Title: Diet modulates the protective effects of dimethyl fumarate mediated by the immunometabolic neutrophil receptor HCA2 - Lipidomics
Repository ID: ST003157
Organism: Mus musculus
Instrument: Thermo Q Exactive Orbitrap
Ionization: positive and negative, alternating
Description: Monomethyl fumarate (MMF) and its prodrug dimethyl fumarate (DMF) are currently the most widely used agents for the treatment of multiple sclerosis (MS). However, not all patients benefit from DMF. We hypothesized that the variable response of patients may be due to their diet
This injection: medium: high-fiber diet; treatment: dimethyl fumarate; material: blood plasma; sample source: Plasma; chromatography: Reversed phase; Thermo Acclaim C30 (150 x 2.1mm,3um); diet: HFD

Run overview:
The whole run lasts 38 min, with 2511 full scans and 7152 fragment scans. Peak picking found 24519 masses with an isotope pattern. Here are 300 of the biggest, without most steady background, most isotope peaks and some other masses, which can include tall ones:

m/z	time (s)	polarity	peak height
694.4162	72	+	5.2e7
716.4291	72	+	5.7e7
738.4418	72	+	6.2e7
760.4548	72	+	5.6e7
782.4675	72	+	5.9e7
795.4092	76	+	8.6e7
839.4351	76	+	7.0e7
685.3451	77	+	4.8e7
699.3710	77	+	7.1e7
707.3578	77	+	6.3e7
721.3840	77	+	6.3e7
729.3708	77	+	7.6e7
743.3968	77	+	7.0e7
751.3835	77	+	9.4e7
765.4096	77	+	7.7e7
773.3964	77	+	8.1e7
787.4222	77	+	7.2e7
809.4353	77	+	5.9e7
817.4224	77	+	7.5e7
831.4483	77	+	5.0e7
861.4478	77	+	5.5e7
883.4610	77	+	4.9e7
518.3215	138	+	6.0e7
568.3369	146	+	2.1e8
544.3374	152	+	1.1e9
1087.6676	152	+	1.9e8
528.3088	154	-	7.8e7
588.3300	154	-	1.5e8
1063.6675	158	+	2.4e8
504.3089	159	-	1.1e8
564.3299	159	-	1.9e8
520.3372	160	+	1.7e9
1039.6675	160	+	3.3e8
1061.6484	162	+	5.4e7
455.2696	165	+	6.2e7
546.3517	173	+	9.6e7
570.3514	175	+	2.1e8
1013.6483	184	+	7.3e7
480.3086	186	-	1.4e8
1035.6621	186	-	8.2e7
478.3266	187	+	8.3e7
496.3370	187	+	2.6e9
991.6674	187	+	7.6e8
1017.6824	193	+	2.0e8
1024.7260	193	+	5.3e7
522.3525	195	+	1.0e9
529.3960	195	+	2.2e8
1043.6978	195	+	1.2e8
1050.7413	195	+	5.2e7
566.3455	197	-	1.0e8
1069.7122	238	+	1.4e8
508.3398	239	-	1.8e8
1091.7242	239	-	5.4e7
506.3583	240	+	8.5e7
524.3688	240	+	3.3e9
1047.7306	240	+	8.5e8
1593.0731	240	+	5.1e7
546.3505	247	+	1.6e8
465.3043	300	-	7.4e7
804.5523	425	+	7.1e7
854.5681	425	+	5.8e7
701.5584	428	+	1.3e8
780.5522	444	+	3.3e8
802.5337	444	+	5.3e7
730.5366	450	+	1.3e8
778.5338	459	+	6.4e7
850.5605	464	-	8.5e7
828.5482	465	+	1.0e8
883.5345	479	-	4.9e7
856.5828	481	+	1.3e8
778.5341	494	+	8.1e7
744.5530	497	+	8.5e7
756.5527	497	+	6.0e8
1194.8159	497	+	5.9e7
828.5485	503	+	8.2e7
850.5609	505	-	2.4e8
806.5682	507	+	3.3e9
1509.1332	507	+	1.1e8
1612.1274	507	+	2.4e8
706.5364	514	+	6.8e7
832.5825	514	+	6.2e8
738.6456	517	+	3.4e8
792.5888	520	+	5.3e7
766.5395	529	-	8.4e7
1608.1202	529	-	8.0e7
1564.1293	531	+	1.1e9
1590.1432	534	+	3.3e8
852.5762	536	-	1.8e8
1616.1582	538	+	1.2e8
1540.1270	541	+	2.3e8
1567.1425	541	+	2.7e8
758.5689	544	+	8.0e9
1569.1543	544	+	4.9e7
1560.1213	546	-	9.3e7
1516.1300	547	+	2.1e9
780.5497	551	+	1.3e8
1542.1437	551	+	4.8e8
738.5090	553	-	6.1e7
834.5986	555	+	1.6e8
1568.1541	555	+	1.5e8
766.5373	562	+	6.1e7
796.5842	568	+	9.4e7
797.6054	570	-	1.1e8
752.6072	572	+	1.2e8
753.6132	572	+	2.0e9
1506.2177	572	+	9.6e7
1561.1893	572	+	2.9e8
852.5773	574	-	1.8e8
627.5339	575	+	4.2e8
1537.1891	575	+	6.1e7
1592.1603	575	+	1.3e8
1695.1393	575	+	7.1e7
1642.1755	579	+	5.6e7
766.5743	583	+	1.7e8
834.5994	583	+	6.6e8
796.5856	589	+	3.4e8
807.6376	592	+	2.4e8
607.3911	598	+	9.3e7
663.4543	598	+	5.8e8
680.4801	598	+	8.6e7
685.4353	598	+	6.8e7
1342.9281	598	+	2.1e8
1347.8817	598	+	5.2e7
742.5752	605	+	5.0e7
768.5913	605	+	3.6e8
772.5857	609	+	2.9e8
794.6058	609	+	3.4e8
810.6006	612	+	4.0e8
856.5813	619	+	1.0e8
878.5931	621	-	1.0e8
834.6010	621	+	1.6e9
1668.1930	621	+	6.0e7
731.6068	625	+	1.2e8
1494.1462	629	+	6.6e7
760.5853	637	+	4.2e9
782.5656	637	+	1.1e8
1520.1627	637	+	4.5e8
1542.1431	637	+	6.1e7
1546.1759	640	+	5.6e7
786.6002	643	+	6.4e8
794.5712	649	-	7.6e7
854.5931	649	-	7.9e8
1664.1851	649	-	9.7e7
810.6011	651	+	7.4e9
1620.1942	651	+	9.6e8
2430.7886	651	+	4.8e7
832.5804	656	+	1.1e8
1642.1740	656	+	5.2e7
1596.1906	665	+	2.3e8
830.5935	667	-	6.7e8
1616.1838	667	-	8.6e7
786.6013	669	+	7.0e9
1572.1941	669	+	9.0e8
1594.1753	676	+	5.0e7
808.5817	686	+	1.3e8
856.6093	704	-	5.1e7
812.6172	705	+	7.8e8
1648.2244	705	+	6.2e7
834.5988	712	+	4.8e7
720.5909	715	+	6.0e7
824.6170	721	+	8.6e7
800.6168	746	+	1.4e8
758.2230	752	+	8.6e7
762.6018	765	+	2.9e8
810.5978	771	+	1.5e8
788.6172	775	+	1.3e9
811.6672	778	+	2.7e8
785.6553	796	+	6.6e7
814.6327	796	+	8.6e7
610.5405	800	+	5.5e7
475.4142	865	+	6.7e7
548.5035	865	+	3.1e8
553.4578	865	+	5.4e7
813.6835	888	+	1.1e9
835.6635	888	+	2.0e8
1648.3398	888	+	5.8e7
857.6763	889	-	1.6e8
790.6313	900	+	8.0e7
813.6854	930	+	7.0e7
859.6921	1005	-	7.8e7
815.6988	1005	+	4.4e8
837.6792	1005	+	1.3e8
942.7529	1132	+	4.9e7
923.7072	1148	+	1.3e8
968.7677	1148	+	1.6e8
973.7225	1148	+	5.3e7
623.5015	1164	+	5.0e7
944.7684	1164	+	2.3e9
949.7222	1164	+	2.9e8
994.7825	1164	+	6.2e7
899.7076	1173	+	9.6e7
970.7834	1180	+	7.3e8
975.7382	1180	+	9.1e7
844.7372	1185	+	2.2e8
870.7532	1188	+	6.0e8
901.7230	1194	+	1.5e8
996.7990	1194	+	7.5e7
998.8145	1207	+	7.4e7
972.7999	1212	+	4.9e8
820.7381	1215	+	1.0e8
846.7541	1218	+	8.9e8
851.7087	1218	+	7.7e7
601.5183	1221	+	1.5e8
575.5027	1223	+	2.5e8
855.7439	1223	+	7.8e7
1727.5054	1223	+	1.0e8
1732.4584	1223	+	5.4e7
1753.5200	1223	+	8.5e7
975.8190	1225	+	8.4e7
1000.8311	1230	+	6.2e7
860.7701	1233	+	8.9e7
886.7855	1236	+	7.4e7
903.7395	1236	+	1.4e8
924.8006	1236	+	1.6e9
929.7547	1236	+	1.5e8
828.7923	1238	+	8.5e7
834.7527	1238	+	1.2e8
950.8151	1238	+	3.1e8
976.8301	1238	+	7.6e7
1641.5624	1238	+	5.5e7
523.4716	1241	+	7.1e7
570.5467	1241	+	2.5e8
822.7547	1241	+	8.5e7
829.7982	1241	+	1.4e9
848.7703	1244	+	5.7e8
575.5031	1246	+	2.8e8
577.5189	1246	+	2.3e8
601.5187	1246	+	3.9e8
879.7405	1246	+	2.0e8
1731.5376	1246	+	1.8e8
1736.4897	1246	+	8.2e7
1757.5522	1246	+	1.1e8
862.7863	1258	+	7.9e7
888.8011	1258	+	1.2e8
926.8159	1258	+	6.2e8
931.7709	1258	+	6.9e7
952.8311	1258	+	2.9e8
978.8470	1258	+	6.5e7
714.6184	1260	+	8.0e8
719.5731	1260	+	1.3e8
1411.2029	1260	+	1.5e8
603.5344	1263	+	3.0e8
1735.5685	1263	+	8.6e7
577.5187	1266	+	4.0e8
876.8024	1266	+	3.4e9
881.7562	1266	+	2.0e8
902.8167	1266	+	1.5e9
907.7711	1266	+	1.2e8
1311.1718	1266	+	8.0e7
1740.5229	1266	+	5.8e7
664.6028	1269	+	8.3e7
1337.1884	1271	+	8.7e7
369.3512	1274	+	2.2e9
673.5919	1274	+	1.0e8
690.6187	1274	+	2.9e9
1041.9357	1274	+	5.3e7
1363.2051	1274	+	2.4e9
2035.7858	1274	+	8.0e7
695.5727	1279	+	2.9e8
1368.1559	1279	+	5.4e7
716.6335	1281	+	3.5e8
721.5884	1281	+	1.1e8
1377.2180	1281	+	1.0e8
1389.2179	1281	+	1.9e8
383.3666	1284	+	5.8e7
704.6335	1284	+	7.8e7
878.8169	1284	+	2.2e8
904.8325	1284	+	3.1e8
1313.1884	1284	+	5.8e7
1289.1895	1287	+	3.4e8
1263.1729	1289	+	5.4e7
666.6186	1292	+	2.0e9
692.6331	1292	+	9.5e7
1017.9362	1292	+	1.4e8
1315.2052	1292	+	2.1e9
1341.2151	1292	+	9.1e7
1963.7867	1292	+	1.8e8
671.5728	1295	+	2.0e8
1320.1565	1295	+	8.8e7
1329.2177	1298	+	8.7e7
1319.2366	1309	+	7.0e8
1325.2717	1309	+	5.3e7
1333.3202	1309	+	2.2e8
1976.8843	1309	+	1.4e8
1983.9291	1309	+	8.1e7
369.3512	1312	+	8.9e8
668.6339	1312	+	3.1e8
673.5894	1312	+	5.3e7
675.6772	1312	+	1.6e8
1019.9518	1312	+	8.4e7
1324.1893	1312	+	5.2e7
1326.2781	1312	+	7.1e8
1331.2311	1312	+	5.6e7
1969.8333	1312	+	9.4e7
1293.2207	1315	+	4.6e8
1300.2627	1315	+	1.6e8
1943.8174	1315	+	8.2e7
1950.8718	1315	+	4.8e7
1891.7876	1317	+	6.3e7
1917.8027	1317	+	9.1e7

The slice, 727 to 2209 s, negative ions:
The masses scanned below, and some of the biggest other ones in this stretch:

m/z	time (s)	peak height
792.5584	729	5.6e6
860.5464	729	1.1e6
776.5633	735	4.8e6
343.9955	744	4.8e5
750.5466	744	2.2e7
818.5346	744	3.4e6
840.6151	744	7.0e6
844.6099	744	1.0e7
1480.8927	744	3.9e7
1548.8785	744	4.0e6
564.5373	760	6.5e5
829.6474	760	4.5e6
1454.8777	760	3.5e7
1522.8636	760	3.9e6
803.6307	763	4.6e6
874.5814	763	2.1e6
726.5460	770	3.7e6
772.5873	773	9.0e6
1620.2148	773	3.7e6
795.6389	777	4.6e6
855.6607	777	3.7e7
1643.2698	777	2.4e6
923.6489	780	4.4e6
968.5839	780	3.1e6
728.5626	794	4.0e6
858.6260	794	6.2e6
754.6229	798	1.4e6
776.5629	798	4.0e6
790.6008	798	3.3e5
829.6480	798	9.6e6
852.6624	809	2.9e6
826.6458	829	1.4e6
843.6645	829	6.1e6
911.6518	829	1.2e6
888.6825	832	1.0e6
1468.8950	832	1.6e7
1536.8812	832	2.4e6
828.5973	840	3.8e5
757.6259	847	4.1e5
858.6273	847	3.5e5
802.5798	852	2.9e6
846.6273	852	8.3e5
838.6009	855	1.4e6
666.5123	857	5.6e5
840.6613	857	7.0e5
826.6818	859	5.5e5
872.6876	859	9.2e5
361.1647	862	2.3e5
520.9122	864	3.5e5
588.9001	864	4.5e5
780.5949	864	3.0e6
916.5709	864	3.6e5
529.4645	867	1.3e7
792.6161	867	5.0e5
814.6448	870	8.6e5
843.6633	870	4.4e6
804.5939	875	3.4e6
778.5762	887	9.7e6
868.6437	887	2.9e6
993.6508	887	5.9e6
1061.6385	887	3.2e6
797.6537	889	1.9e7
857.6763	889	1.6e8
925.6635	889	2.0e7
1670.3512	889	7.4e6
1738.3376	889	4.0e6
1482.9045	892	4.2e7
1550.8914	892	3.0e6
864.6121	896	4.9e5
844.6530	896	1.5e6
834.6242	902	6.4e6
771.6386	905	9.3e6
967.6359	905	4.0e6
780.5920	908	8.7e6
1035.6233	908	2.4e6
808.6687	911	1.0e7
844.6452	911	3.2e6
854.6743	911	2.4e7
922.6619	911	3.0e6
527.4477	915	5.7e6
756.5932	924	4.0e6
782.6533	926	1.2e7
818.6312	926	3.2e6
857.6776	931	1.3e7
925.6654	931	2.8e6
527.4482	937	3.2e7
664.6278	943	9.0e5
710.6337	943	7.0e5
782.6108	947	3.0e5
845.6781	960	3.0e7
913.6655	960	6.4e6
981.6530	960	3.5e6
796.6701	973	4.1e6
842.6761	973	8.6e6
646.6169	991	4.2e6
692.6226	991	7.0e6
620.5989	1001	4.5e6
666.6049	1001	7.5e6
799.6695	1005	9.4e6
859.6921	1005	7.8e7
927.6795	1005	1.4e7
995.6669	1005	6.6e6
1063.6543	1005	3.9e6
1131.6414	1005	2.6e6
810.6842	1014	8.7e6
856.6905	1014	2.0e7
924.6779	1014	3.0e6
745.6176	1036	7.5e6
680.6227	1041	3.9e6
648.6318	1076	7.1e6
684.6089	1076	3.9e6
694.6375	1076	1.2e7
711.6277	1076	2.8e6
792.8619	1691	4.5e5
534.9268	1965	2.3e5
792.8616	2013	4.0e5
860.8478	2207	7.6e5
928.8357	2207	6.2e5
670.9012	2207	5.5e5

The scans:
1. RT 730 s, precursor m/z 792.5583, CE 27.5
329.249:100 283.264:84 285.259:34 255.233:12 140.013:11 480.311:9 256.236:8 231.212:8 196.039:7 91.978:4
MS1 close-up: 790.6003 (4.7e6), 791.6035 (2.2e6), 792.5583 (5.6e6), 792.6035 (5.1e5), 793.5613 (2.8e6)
Level 3: PE 18:0_22:5 | C45H80NO8P | [M-H]-. Chain lengths come from the fragments; sn-positions and double-bond positions are open.
Peak assignments: 480.311 C23H47NO7P- | 329.249 C22H33O2- | 285.259 C21H33- | 283.264 C18H35O2- | 255.233 C16H31O2- | 231.212 C17H27- | 196.039 C5H11NO5P- | 140.013 C2H7NO4P-

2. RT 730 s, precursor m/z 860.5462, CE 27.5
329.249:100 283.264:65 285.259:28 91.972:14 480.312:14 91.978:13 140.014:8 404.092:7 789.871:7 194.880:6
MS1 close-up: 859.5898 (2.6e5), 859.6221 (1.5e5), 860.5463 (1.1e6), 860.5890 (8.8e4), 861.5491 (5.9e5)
Elutes with scan 1, and the two masses fit one molecule, C45H80NO8P, as [M-H]- there and [M-H+HCOONa]- here. Probably PE 40:5, C45H80NO8P, as [M-H+HCOONa]-. This ion alone may not settle the call. (p = 0.79).
Peak assignments: 283.264 C18H35O2-

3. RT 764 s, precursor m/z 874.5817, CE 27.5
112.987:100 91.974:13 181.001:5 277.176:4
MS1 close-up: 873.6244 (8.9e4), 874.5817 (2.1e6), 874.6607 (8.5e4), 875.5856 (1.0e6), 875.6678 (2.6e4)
A weak lead: PS 38:2, C44H82NO10P, [M+CH3COO]-. (p = 0.53).
Peak assignments: 181.001 C4H5O8- | 112.987 C4HO4-

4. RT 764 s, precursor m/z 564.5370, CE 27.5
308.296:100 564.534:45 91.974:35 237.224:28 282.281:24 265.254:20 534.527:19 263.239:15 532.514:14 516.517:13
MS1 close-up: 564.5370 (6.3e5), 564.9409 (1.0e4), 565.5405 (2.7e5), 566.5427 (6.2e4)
A weak lead: Cer 36:1;O2, C36H71NO3, [M-H]-. (p = 0.66).
Peak assignments: 564.534 C36H70NO3- precursor | 534.527 C35H68NO2- | 532.514 C35H66NO2- | 516.517 C35H66NO- | 308.296 C20H38NO- | 282.281 C18H36NO- | 265.254 C18H33O- | 263.239 C18H31O- | 237.224 C16H29O-

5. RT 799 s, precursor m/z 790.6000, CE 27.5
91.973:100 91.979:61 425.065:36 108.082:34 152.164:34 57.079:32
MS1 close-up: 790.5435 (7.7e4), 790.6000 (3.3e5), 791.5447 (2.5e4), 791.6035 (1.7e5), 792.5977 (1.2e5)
Best ion formula, uncertain: C44H85ClNO8-. This ion alone may not settle the call. Much of the strong signal is not assigned to this ion.

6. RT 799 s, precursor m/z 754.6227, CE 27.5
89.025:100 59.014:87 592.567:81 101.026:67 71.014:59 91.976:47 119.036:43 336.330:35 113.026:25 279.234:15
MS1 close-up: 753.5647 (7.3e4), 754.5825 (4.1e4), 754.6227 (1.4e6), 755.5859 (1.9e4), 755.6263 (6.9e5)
[M-H]- of HexCer 38:1;O2, C44H85NO8. (p = 0.98).
Peak assignments: 592.567 C38H74NO3- | 336.330 C22H42NO- | 279.234 C18H31O2- | 119.036 C4H7O4- | 113.026 C5H5O3- | 101.026 C4H5O3- | 89.025 C3H5O3- | 71.014 C3H3O2- | 59.014 C2H3O2-

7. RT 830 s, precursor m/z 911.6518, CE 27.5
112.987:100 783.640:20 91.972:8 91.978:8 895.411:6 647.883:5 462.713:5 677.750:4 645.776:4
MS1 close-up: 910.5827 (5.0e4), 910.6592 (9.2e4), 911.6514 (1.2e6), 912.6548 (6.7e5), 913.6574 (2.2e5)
Best ion formula, uncertain: C48H93N2NaO10P-. This ion alone may not settle the call. (p = 0.75)

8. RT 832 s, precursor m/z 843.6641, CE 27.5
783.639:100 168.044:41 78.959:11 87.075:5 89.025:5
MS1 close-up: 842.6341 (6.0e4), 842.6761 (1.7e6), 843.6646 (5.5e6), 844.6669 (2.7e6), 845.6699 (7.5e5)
sphingomyelin; SM 41:2;O2; C46H91N2O6P; [M+HCOO]-. Sum composition; the individual chains are not resolved.
Peak assignments: 783.639 C45H88N2O6P- | 168.044 C4H11NO4P- | 89.025 C3H5O3- | 78.959 O3P-

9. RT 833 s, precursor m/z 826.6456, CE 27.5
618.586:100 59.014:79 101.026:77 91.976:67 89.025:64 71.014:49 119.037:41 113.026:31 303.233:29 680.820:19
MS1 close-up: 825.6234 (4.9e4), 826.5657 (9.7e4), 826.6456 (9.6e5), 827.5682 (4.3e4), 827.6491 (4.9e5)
Best ion formula, uncertain: C47H88NO10-. This ion alone may not settle the call. (p = 0.79).
Peak assignments: 618.586 C40H76NO3- | 303.233 C20H31O2- | 119.037 C4H7O4- | 113.026 C5H5O3- | 101.026 C4H5O3- | 89.025 C3H5O3- | 71.014 C3H3O2- | 59.014 C2H3O2-

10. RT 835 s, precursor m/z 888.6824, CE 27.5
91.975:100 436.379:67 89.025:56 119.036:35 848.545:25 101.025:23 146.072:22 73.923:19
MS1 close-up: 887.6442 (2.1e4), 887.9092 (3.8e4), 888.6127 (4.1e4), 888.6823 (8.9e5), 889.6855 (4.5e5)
Best ion formula, uncertain: C49H94NO12-. A better scan would help confirm this. (p = 0.70).
Peak assignments: 436.379 C27H50NO3- | 119.036 C4H7O4- | 101.025 C4H5O3- | 89.025 C3H5O3-

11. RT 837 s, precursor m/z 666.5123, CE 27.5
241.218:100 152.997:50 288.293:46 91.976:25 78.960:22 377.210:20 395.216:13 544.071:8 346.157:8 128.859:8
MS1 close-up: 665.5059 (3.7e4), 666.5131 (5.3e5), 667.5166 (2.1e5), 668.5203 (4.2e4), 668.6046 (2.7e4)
Ranked ion formulas (unconfirmed): C35H73NO8P- 0.24.

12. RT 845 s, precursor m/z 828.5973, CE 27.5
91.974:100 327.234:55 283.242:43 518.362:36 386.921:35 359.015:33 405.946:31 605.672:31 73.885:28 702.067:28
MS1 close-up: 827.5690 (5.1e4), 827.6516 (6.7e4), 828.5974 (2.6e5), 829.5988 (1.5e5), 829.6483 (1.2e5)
Best ion formula, uncertain: C49H83NO7P-. A better scan would help confirm this. Much of the strong signal is not assigned to this ion.

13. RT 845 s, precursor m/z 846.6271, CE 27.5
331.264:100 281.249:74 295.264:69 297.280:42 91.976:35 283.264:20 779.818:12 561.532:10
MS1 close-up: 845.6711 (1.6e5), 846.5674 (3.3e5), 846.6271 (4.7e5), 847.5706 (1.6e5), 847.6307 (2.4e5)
Likely formula C45H88NO8P ([M+HCOO]-, ion C46H89NO10P-). (p = 0.78). Likely class: Glycerophospholipids. A better scan would help confirm this.
Peak assignments: 331.264 C22H35O2- | 297.280 C19H37O2- | 295.264 C19H35O2- | 283.264 C18H35O2- | 281.249 C18H33O2-

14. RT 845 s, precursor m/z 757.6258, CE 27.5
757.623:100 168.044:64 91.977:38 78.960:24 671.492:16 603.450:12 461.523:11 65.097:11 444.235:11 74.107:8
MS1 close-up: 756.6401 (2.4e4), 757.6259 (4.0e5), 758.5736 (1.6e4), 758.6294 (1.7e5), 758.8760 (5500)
Probably SM 38:1;O2, C43H87N2O6P, as [M-H]-. (p = 0.72).
Peak assignments: 757.623 C43H86N2O6P- precursor | 603.450 C32H64N2O6P- | 168.044 C4H11NO4P- | 78.960 O3P-

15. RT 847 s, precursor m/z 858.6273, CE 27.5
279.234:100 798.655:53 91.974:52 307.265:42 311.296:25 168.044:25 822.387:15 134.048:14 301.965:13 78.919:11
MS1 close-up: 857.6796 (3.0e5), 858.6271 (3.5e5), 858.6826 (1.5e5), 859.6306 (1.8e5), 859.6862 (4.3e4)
Likely formula C46H88NO8P ([M+HCOO]-, ion C47H89NO10P-). (p = 0.89). Likely class: Glycerophospholipids. A better scan would help confirm this.
Peak assignments: 311.296 C20H39O2- | 307.265 C20H35O2- | 279.234 C18H31O2- | 168.044 C4H11NO4P-

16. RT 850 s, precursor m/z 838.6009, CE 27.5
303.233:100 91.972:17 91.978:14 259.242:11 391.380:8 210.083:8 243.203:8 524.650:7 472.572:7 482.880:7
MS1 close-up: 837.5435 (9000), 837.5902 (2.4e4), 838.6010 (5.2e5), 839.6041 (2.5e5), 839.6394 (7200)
Best ion formula, uncertain: C47H85NO9P-. (p = 0.73). Likely class: Glycerophospholipids.
Peak assignments: 303.233 C20H31O2- | 259.242 C19H31-

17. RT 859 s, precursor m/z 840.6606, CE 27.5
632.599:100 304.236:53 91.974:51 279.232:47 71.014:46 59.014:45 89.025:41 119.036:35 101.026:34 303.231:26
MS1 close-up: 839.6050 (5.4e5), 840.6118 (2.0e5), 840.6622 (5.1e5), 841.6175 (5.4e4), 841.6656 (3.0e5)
Best ion formula, uncertain: C48H90NO10-. (p = 0.65).
Peak assignments: 632.599 C41H78NO3- | 303.231 C20H31O2- | 279.232 C18H31O2- | 119.036 C4H7O4- | 101.026 C4H5O3- | 89.025 C3H5O3- | 71.014 C3H3O2- | 59.014 C2H3O2-

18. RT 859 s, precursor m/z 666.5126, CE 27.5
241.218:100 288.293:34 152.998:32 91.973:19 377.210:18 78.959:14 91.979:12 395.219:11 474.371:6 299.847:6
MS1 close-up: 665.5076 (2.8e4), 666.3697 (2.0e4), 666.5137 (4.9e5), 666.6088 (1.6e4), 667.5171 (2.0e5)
Ranked ion formulas (unconfirmed): C35H73NO8P- 0.34.

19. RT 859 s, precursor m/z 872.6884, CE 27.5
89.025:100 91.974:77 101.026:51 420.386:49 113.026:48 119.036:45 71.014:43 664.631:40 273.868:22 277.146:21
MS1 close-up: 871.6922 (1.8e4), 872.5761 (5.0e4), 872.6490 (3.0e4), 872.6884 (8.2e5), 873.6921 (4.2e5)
Best ion formula, uncertain: C49H94NO11-. (p = 0.75).
Peak assignments: 664.631 C42H82NO4- | 420.386 C27H50NO2- | 277.146 C16H21O4- | 119.036 C4H7O4- | 113.026 C5H5O3- | 101.026 C4H5O3- | 89.025 C3H5O3- | 71.014 C3H3O2-

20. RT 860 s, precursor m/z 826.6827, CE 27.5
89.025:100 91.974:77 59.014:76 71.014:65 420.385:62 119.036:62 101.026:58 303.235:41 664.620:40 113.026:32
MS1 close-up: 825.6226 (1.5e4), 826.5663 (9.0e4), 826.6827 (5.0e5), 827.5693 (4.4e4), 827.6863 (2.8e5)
Probably HexCer 42:1;O3, C48H93NO9, as [M-H]-. A better scan would help confirm this. (p = 0.83).
Peak assignments: 420.385 C27H50NO2- | 303.235 C20H31O2- | 119.036 C4H7O4- | 113.026 C5H5O3- | 101.026 C4H5O3- | 89.025 C3H5O3- | 71.014 C3H3O2- | 59.014 C2H3O2-

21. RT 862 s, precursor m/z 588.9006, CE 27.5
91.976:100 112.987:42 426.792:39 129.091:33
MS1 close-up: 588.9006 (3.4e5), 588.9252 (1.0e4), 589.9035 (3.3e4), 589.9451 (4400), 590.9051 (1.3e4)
Likely inorganic or metal-containing ion. (p = 0.65)

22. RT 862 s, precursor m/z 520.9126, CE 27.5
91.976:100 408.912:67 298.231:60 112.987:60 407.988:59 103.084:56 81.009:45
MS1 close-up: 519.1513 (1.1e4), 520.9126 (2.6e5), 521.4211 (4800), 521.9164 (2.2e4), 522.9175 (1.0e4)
Likely inorganic or metal-containing ion. (p = 0.65)

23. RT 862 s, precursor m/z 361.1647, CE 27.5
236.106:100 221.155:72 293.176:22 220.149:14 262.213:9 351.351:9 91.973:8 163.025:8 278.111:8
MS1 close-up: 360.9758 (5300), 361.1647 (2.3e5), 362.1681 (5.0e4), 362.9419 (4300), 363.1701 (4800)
Ranked ion formulas (unconfirmed): C20H25O6- 0.88. Top candidate: [M-H]- of C20H26O6. Under C20H25O6-: fragment formulas: 221.155 C14H21O2-, 163.025 C5H7O6-.

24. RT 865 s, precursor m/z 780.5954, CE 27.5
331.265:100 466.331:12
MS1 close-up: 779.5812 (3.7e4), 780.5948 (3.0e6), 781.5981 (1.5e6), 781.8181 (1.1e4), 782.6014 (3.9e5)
Probably PE O-40:4, C45H84NO7P, as [M-H]-. (p = 0.81).
Peak assignments: 466.331 C23H49NO6P- | 331.265 C22H35O2-

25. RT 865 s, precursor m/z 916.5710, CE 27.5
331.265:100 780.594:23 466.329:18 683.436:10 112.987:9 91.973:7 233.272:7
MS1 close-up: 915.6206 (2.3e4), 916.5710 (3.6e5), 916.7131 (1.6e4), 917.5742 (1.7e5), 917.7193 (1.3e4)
Best ion formula, uncertain: C49H82F3NO9P-. This ion alone may not settle the call. (p = 0.82)

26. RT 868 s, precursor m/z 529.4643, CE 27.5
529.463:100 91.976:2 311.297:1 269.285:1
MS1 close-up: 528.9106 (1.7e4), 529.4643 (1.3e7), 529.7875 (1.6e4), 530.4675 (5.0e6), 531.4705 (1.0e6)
Best ion formula, uncertain: C35H61O3-.

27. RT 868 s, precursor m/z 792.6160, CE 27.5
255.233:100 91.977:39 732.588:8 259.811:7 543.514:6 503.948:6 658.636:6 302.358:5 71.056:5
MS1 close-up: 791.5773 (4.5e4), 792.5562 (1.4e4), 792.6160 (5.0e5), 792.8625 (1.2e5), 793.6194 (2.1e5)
A weak lead: PC O-34:0, C42H86NO7P, [M+HCOO]-. A better scan would help confirm this. (p = 0.62).
Peak assignments: 732.588 C41H83NO7P- | 658.636 C40H84NO5- | 255.233 C16H31O2-

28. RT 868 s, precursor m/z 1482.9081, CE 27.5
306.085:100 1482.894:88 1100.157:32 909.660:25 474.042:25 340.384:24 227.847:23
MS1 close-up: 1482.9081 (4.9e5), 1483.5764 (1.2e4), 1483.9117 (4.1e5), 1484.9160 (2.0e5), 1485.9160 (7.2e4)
Best ion formula, uncertain: C73H132N3O27-. (p = 0.71). Likely class: Sphingolipids. A better scan would help confirm this.
Peak assignments: 1482.894 C73H132N3O27- precursor | 306.085 C11H16NO9-
Candidates for C73H133N3O27 [M-H]-, with the chance of each: CCCCCCCCCCCCCC=CC(O)C(COC1OC(CO)C(OC2OC(CO)C(OC3OC(CO)C(O)C(O)C3NC(C)=O)C(OC3(C(=O)O)CC(O)C(NC(=O)CO)C(C(O)C(O)CO)O3)C2O)C(O)C1O)NC(=O)CCCCCCCCCCCCCCCCCCCCCCC (14%) | GM2 t18:0/24:1, CCCCCCCCC=CCCCCCCCCCCCCCC(=O)NC(COC1OC(CO)C(OC2OC(CO)C(OC3OC(CO)C(O)C(O)C3NC(C)=O)C(OC3(C(=O)O)CC(O)C(NC(C)=O)C(C(O)C(O)CO)O3)C2O)C(O)C1O)C(O)C(O)CCCCCCCCCCCCCC (3%) | something else (83%)

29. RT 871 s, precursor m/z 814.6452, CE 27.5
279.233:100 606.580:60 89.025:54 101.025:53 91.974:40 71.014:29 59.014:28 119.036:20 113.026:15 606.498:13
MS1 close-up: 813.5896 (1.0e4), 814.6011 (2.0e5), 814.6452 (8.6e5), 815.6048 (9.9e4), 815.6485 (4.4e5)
Best ion formula, uncertain: C46H88NO10-. This ion alone may not settle the call. (p = 0.68).
Peak assignments: 606.498 C33H68NO8- | 279.233 C18H31O2- | 119.036 C4H7O4- | 113.026 C5H5O3- | 101.025 C4H5O3- | 89.025 C3H5O3- | 71.014 C3H3O2- | 59.014 C2H3O2-

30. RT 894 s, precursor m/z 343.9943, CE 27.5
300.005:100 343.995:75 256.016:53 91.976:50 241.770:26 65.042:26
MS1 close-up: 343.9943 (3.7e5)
Best ion formula, uncertain: C14H6ClF3NO4-. (p = 0.53).
Peak assignments: 343.995 C14H6ClF3NO4- precursor | 300.005 C13H6ClF3NO2- | 256.016 C12H6ClF3N-
Candidates for C14H7ClF3NO4 [M-H]-, with the chance of each: C=C(C#CC1(C(F)(F)F)OC(=O)Nc2ccc(Cl)cc21)C(=O)O (in silico) (11%) | something else (89%)

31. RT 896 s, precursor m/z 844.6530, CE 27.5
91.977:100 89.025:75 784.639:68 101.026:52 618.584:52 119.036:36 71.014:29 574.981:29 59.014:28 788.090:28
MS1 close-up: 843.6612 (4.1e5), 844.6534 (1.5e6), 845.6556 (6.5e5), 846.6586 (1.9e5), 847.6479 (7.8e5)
Best ion formula, uncertain: C47H90NO11-. (p = 0.77).
Peak assignments: 784.639 C45H86NO9- | 618.584 C40H76NO3- | 119.036 C4H7O4- | 101.026 C4H5O3- | 89.025 C3H5O3- | 71.014 C3H3O2- | 59.014 C2H3O2-

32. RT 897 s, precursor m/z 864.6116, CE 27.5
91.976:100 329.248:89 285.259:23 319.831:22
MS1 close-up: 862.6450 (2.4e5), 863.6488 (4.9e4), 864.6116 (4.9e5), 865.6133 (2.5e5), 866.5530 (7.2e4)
Best ion formula, uncertain: C49H87NO9P-. (p = 0.86). Likely class: Glycerophospholipids.
Peak assignments: 329.248 C22H33O2- | 285.259 C21H33-

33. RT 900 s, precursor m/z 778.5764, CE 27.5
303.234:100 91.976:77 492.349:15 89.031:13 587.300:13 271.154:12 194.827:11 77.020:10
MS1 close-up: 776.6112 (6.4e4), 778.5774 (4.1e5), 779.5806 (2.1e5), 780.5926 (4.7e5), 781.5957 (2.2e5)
Best ion formula, uncertain: C43H79F3NO7-. This ion alone may not settle the call. (p = 0.56).
Peak assignments: 77.020 C3H3F2-

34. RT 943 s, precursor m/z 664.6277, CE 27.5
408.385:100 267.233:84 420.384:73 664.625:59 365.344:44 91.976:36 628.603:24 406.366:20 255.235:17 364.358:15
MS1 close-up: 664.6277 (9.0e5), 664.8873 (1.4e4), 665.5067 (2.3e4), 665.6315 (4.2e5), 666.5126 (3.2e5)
A weak lead: Cer 42:1;O3, C42H83NO4, [M-H]-. (p = 0.59).
Peak assignments: 664.625 C42H82NO4- precursor | 628.603 C42H78NO2- | 420.384 C27H50NO2- | 408.385 C26H50NO2- | 365.344 C24H45O2- | 364.358 C24H46NO- | 267.233 C17H31O2- | 255.235 C16H31O2-

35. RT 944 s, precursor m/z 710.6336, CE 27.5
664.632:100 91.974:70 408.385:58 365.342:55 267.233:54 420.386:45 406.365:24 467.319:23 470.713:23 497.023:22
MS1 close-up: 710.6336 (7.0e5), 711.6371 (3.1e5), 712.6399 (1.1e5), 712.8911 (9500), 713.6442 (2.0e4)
Elutes with scan 34, and together they fit one molecule, C42H83NO4, as [M-H]- there and [M+HCOO]- here. The ion is then C43H84NO6-.
Peak assignments: 664.632 C42H82NO4- | 420.386 C27H50NO2- | 408.385 C26H50NO2- | 365.342 C24H45O2- | 267.233 C17H31O2-

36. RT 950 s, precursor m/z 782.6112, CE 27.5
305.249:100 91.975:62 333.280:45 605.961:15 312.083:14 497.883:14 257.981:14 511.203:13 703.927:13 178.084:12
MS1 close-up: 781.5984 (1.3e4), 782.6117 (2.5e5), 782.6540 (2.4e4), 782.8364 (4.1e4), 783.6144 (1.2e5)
Likely formula C45H86NO7P ([M-H]-, ion C45H85NO7P-).

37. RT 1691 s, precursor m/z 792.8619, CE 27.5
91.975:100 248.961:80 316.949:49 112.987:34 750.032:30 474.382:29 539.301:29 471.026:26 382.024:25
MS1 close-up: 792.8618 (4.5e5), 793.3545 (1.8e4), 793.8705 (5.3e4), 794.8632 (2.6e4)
Probably not a sample metabolite as such: salt cluster ion, C12H12O24Na11-. (p = 0.64)

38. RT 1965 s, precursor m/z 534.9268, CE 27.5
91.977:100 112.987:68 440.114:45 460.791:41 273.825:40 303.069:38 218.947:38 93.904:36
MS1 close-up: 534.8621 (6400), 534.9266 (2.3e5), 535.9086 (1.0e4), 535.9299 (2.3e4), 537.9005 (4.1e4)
Likely inorganic or metal-containing ion. (p = 0.65)

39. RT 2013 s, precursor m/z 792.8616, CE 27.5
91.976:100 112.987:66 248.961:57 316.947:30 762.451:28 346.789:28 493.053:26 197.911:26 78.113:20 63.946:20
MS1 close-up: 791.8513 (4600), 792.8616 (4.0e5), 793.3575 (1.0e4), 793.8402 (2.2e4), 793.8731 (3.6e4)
Probably not a sample metabolite as such: salt cluster ion, C12H12O24Na11-. (p = 0.64)

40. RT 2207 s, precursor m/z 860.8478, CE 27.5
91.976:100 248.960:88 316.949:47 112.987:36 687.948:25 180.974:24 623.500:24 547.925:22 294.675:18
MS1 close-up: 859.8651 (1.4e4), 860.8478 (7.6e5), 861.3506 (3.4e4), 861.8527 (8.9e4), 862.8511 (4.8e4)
Probably not a sample metabolite as such: salt cluster ion, C13H13O26Na12-. (p = 0.68)

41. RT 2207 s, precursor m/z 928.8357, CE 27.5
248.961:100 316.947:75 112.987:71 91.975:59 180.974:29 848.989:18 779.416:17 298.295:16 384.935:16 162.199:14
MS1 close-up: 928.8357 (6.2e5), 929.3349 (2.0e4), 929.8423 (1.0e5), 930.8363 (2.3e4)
Probably not a sample metabolite as such: salt cluster ion, C14H14O28Na13-. (p = 0.69)

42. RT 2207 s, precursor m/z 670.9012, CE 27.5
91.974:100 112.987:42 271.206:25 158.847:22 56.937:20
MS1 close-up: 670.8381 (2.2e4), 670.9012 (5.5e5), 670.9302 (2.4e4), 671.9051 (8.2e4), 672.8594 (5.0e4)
Likely inorganic or metal-containing ion. (p = 0.65)

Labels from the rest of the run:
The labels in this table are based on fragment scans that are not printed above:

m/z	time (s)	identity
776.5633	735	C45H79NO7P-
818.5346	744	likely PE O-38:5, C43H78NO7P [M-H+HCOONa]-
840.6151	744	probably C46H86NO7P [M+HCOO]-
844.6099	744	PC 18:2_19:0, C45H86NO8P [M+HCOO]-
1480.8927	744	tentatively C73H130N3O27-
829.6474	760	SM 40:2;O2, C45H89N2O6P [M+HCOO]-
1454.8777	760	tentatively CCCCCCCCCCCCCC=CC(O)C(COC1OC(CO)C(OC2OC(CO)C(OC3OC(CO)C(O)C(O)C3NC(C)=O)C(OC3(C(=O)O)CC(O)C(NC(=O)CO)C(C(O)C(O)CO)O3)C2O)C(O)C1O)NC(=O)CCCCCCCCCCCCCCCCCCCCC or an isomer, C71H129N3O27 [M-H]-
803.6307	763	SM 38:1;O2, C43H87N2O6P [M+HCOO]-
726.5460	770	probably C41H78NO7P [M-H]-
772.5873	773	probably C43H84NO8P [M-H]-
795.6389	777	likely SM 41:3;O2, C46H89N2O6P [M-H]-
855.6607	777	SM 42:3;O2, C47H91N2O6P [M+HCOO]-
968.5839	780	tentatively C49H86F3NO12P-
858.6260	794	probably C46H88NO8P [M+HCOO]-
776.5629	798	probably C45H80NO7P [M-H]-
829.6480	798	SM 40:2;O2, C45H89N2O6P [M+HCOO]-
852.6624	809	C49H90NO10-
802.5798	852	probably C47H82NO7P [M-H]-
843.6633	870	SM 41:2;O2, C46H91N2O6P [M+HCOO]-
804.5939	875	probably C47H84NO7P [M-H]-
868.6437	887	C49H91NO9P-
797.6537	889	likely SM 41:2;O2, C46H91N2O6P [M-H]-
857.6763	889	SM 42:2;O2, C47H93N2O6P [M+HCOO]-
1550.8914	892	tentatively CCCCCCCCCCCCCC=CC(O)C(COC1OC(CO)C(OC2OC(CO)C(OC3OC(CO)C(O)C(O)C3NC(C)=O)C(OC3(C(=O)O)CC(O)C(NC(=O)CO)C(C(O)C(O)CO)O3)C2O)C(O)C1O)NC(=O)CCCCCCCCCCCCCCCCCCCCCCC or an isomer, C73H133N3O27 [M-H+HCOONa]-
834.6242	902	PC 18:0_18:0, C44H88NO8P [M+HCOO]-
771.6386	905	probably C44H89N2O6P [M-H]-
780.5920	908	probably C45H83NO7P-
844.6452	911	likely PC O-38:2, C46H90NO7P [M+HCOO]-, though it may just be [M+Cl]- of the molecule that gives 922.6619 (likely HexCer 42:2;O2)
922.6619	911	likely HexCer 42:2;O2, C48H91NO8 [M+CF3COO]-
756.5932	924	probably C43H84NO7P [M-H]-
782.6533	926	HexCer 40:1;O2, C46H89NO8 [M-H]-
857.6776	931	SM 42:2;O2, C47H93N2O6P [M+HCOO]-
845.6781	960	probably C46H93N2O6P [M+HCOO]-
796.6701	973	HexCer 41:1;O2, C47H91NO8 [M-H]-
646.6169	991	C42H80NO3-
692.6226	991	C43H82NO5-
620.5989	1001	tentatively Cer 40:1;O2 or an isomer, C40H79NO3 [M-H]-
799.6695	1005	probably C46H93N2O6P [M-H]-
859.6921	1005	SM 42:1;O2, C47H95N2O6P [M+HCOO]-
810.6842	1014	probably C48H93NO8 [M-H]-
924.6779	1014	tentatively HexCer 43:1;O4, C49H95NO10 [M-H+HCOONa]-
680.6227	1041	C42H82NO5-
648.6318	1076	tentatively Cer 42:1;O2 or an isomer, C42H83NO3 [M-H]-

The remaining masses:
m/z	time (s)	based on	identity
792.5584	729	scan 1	PE 18:0_22:5, C45H80NO8P [M-H]-
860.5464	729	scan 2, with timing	probably [M-H+HCOONa]- of the molecule that gives 792.5584 (PE 18:0_22:5)
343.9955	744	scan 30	tentatively C14H6ClF3NO4-
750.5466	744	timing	probably [M-H]- of the molecule that gives 818.5346 (likely PE O-38:5)
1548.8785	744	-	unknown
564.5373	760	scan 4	tentatively Cer 36:1;O2, C36H71NO3 [M-H]-
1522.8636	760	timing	probably [M-H+HCOONa]- of the molecule that gives 1454.8777 (C71H129N3O27)
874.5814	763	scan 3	tentatively PS 38:2, C44H82NO10P [M+CH3COO]-
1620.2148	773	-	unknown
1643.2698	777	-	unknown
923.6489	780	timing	probably [M+HCOO+HCOONa]- of the molecule that gives 855.6607 (SM 42:3;O2)
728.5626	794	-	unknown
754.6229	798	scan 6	HexCer 38:1;O2, C44H85NO8 [M-H]-
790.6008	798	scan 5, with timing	probably [M+Cl]- of the molecule that gives 754.6229 (HexCer 38:1;O2)
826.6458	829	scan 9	tentatively C47H88NO10-
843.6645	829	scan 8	SM 41:2;O2, C46H91N2O6P [M+HCOO]-
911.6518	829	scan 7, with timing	probably [M+HCOO+HCOONa]- of the molecule that gives 843.6645 (SM 41:2;O2)
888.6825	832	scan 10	tentatively C49H94NO12-
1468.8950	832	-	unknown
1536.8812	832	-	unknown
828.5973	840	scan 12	tentatively C49H83NO7P- (the spectrum may be mixed)
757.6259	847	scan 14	likely SM 38:1;O2, C43H87N2O6P [M-H]-
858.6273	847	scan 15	probably C46H88NO8P [M+HCOO]-
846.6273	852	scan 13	probably C45H88NO8P [M+HCOO]-
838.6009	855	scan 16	tentatively C47H85NO9P-
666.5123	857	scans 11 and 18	unknown
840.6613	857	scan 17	tentatively C48H90NO10-
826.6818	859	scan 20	likely HexCer 42:1;O3, C48H93NO9 [M-H]-
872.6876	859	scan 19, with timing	probably [M+HCOO]- of the molecule that gives 826.6818 (likely HexCer 42:1;O3)
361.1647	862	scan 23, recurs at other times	unknown (perhaps background, or a peak's tail)
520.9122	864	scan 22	probably an inorganic or metal-containing ion
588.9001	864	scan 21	probably an inorganic or metal-containing ion
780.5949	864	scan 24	likely PE O-40:4, C45H84NO7P [M-H]-
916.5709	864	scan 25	tentatively C49H82F3NO9P-
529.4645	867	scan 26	tentatively C35H61O3-
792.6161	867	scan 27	tentatively PC O-34:0, C42H86NO7P [M+HCOO]-
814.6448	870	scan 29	tentatively C46H88NO10-
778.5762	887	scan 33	tentatively C43H79F3NO7-
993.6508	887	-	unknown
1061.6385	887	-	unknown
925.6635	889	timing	probably [M+HCOO+HCOONa]- of the molecule that gives 857.6763 (SM 42:2;O2)
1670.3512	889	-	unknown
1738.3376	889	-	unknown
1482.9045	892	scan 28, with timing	probably [M-H]- of the molecule that gives 1550.8914 (C73H133N3O27)
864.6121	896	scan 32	tentatively C49H87NO9P-
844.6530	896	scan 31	tentatively C47H90NO11-
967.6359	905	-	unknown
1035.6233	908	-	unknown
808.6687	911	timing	probably [M-H]- of the molecule that gives 922.6619 (likely HexCer 42:2;O2)
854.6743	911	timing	probably [M+HCOO]- of the molecule that gives 922.6619 (likely HexCer 42:2;O2)
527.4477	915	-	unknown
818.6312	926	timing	probably [M+Cl]- of the molecule that gives 782.6533 (HexCer 40:1;O2)
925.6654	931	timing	probably [M+HCOO+HCOONa]- of the molecule that gives 857.6776 (SM 42:2;O2)
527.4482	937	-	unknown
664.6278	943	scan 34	tentatively Cer 42:1;O3, C42H83NO4 [M-H]-
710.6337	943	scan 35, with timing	probably [M+HCOO]- of the molecule that gives 664.6278 (tentatively Cer 42:1;O3)
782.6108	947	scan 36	probably C45H86NO7P [M-H]-
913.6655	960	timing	probably [M+HCOO+HCOONa]- of the molecule that gives 845.6781 (C46H93N2O6P)
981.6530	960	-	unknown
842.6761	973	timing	probably [M+HCOO]- of the molecule that gives 796.6701 (HexCer 41:1;O2)
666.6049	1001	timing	probably [M+HCOO]- of the molecule that gives 620.5989 (tentatively Cer 40:1;O2 or an isomer)
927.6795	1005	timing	probably [M+HCOO+HCOONa]- of the molecule that gives 859.6921 (SM 42:1;O2)
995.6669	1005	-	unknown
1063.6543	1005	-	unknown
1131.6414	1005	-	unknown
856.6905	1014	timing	probably [M-H]- of the molecule that gives 924.6779 (tentatively HexCer 43:1;O4)
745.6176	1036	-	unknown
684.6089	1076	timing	probably [M+Cl]- of the molecule that gives 648.6318 (tentatively Cer 42:1;O2 or an isomer)
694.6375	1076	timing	probably [M+HCOO]- of the molecule that gives 648.6318 (tentatively Cer 42:1;O2 or an isomer)
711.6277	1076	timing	probably [M+NO3]- of the molecule that gives 648.6318 (tentatively Cer 42:1;O2 or an isomer)
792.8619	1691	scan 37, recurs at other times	probably a salt cluster ion (perhaps background, or a peak's tail)
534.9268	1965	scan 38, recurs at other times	probably an inorganic or metal-containing ion (perhaps background, or a peak's tail)
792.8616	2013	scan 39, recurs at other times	probably a salt cluster ion (perhaps background, or a peak's tail)
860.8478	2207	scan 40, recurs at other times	probably a salt cluster ion (perhaps background, or a peak's tail)
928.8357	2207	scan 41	probably a salt cluster ion
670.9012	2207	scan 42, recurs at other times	probably an inorganic or metal-containing ion (perhaps background, or a peak's tail)

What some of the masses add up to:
- At 729 s, 2 masses probably come from one molecule, PE 18:0_22:5 (C45H80NO8P): 792.5584 [M-H]- and 860.5464 [M-H+HCOONa]-.
- At 744 s, 2 masses probably come from one molecule, likely PE O-38:5 (C43H78NO7P): 818.5346 [M-H+HCOONa]- and 750.5466 [M-H]-.
- At 760 s, 2 masses probably come from one molecule, tentatively CCCCCCCCCCCCCC=CC(O)C(COC1OC(CO)C(OC2OC(CO)C(OC3OC(CO)C(O)C(O)C3NC(C)=O)C(OC3(C(=O)O)CC(O)C(NC(=O)CO)C(C(O)C(O)CO)O3)C2O)C(O)C1O)NC(=O)CCCCCCCCCCCCCCCCCCCCC or an isomer (C71H129N3O27): 1454.8777 [M-H]- and 1522.8636 [M-H+HCOONa]-.
- At 777 s, 2 masses probably come from one molecule, SM 42:3;O2 (C47H91N2O6P): 855.6607 [M+HCOO]- and 923.6489 [M+HCOO+HCOONa]-.
- At 798 s, 2 masses probably come from one molecule, HexCer 38:1;O2 (C44H85NO8): 754.6229 [M-H]- and 790.6008 [M+Cl]-.
- At 829 s, 2 masses probably come from one molecule, SM 41:2;O2 (C46H91N2O6P): 843.6645 [M+HCOO]- and 911.6518 [M+HCOO+HCOONa]-.
- At 859 s, 2 masses probably come from one molecule, likely HexCer 42:1;O3 (C48H93NO9): 826.6818 [M-H]- and 872.6876 [M+HCOO]-.
- At 889 s, 2 masses probably come from one molecule, SM 42:2;O2 (C47H93N2O6P): 857.6763 [M+HCOO]- and 925.6635 [M+HCOO+HCOONa]-.
- At 892 s, 2 masses probably come from one molecule, tentatively CCCCCCCCCCCCCC=CC(O)C(COC1OC(CO)C(OC2OC(CO)C(OC3OC(CO)C(O)C(O)C3NC(C)=O)C(OC3(C(=O)O)CC(O)C(NC(=O)CO)C(C(O)C(O)CO)O3)C2O)C(O)C1O)NC(=O)CCCCCCCCCCCCCCCCCCCCCCC or an isomer (C73H133N3O27): 1550.8914 [M-H+HCOONa]- and 1482.9045 [M-H]-.
- At 911 s, 3 masses probably come from one molecule, likely HexCer 42:2;O2 (C48H91NO8): 922.6619 [M+CF3COO]-, 808.6687 [M-H]- and 854.6743 [M+HCOO]-.
- At 926 s, 2 masses probably come from one molecule, HexCer 40:1;O2 (C46H89NO8): 782.6533 [M-H]- and 818.6312 [M+Cl]-.
- At 931 s, 2 masses probably come from one molecule, SM 42:2;O2 (C47H93N2O6P): 857.6776 [M+HCOO]- and 925.6654 [M+HCOO+HCOONa]-.
- At 943 s, 2 masses probably come from one molecule, tentatively Cer 42:1;O3 (C42H83NO4): 664.6278 [M-H]- and 710.6337 [M+HCOO]-.
- At 960 s, 2 masses probably come from one molecule, C46H93N2O6P: 845.6781 [M+HCOO]- and 913.6655 [M+HCOO+HCOONa]-.
- At 973 s, 2 masses probably come from one molecule, HexCer 41:1;O2 (C47H91NO8): 796.6701 [M-H]- and 842.6761 [M+HCOO]-.
- At 1001 s, 2 masses probably come from one molecule, tentatively Cer 40:1;O2 or an isomer (C40H79NO3): 620.5989 [M-H]- and 666.6049 [M+HCOO]-.
- At 1005 s, 2 masses probably come from one molecule, SM 42:1;O2 (C47H95N2O6P): 859.6921 [M+HCOO]- and 927.6795 [M+HCOO+HCOONa]-.
- At 1014 s, 2 masses probably come from one molecule, tentatively HexCer 43:1;O4 (C49H95NO10): 924.6779 [M-H+HCOONa]- and 856.6905 [M-H]-.
- At 1076 s, 4 masses probably come from one molecule, tentatively Cer 42:1;O2 or an isomer (C42H83NO3): 648.6318 [M-H]-, 694.6375 [M+HCOO]-, 684.6089 [M+Cl]- and 711.6277 [M+NO3]-.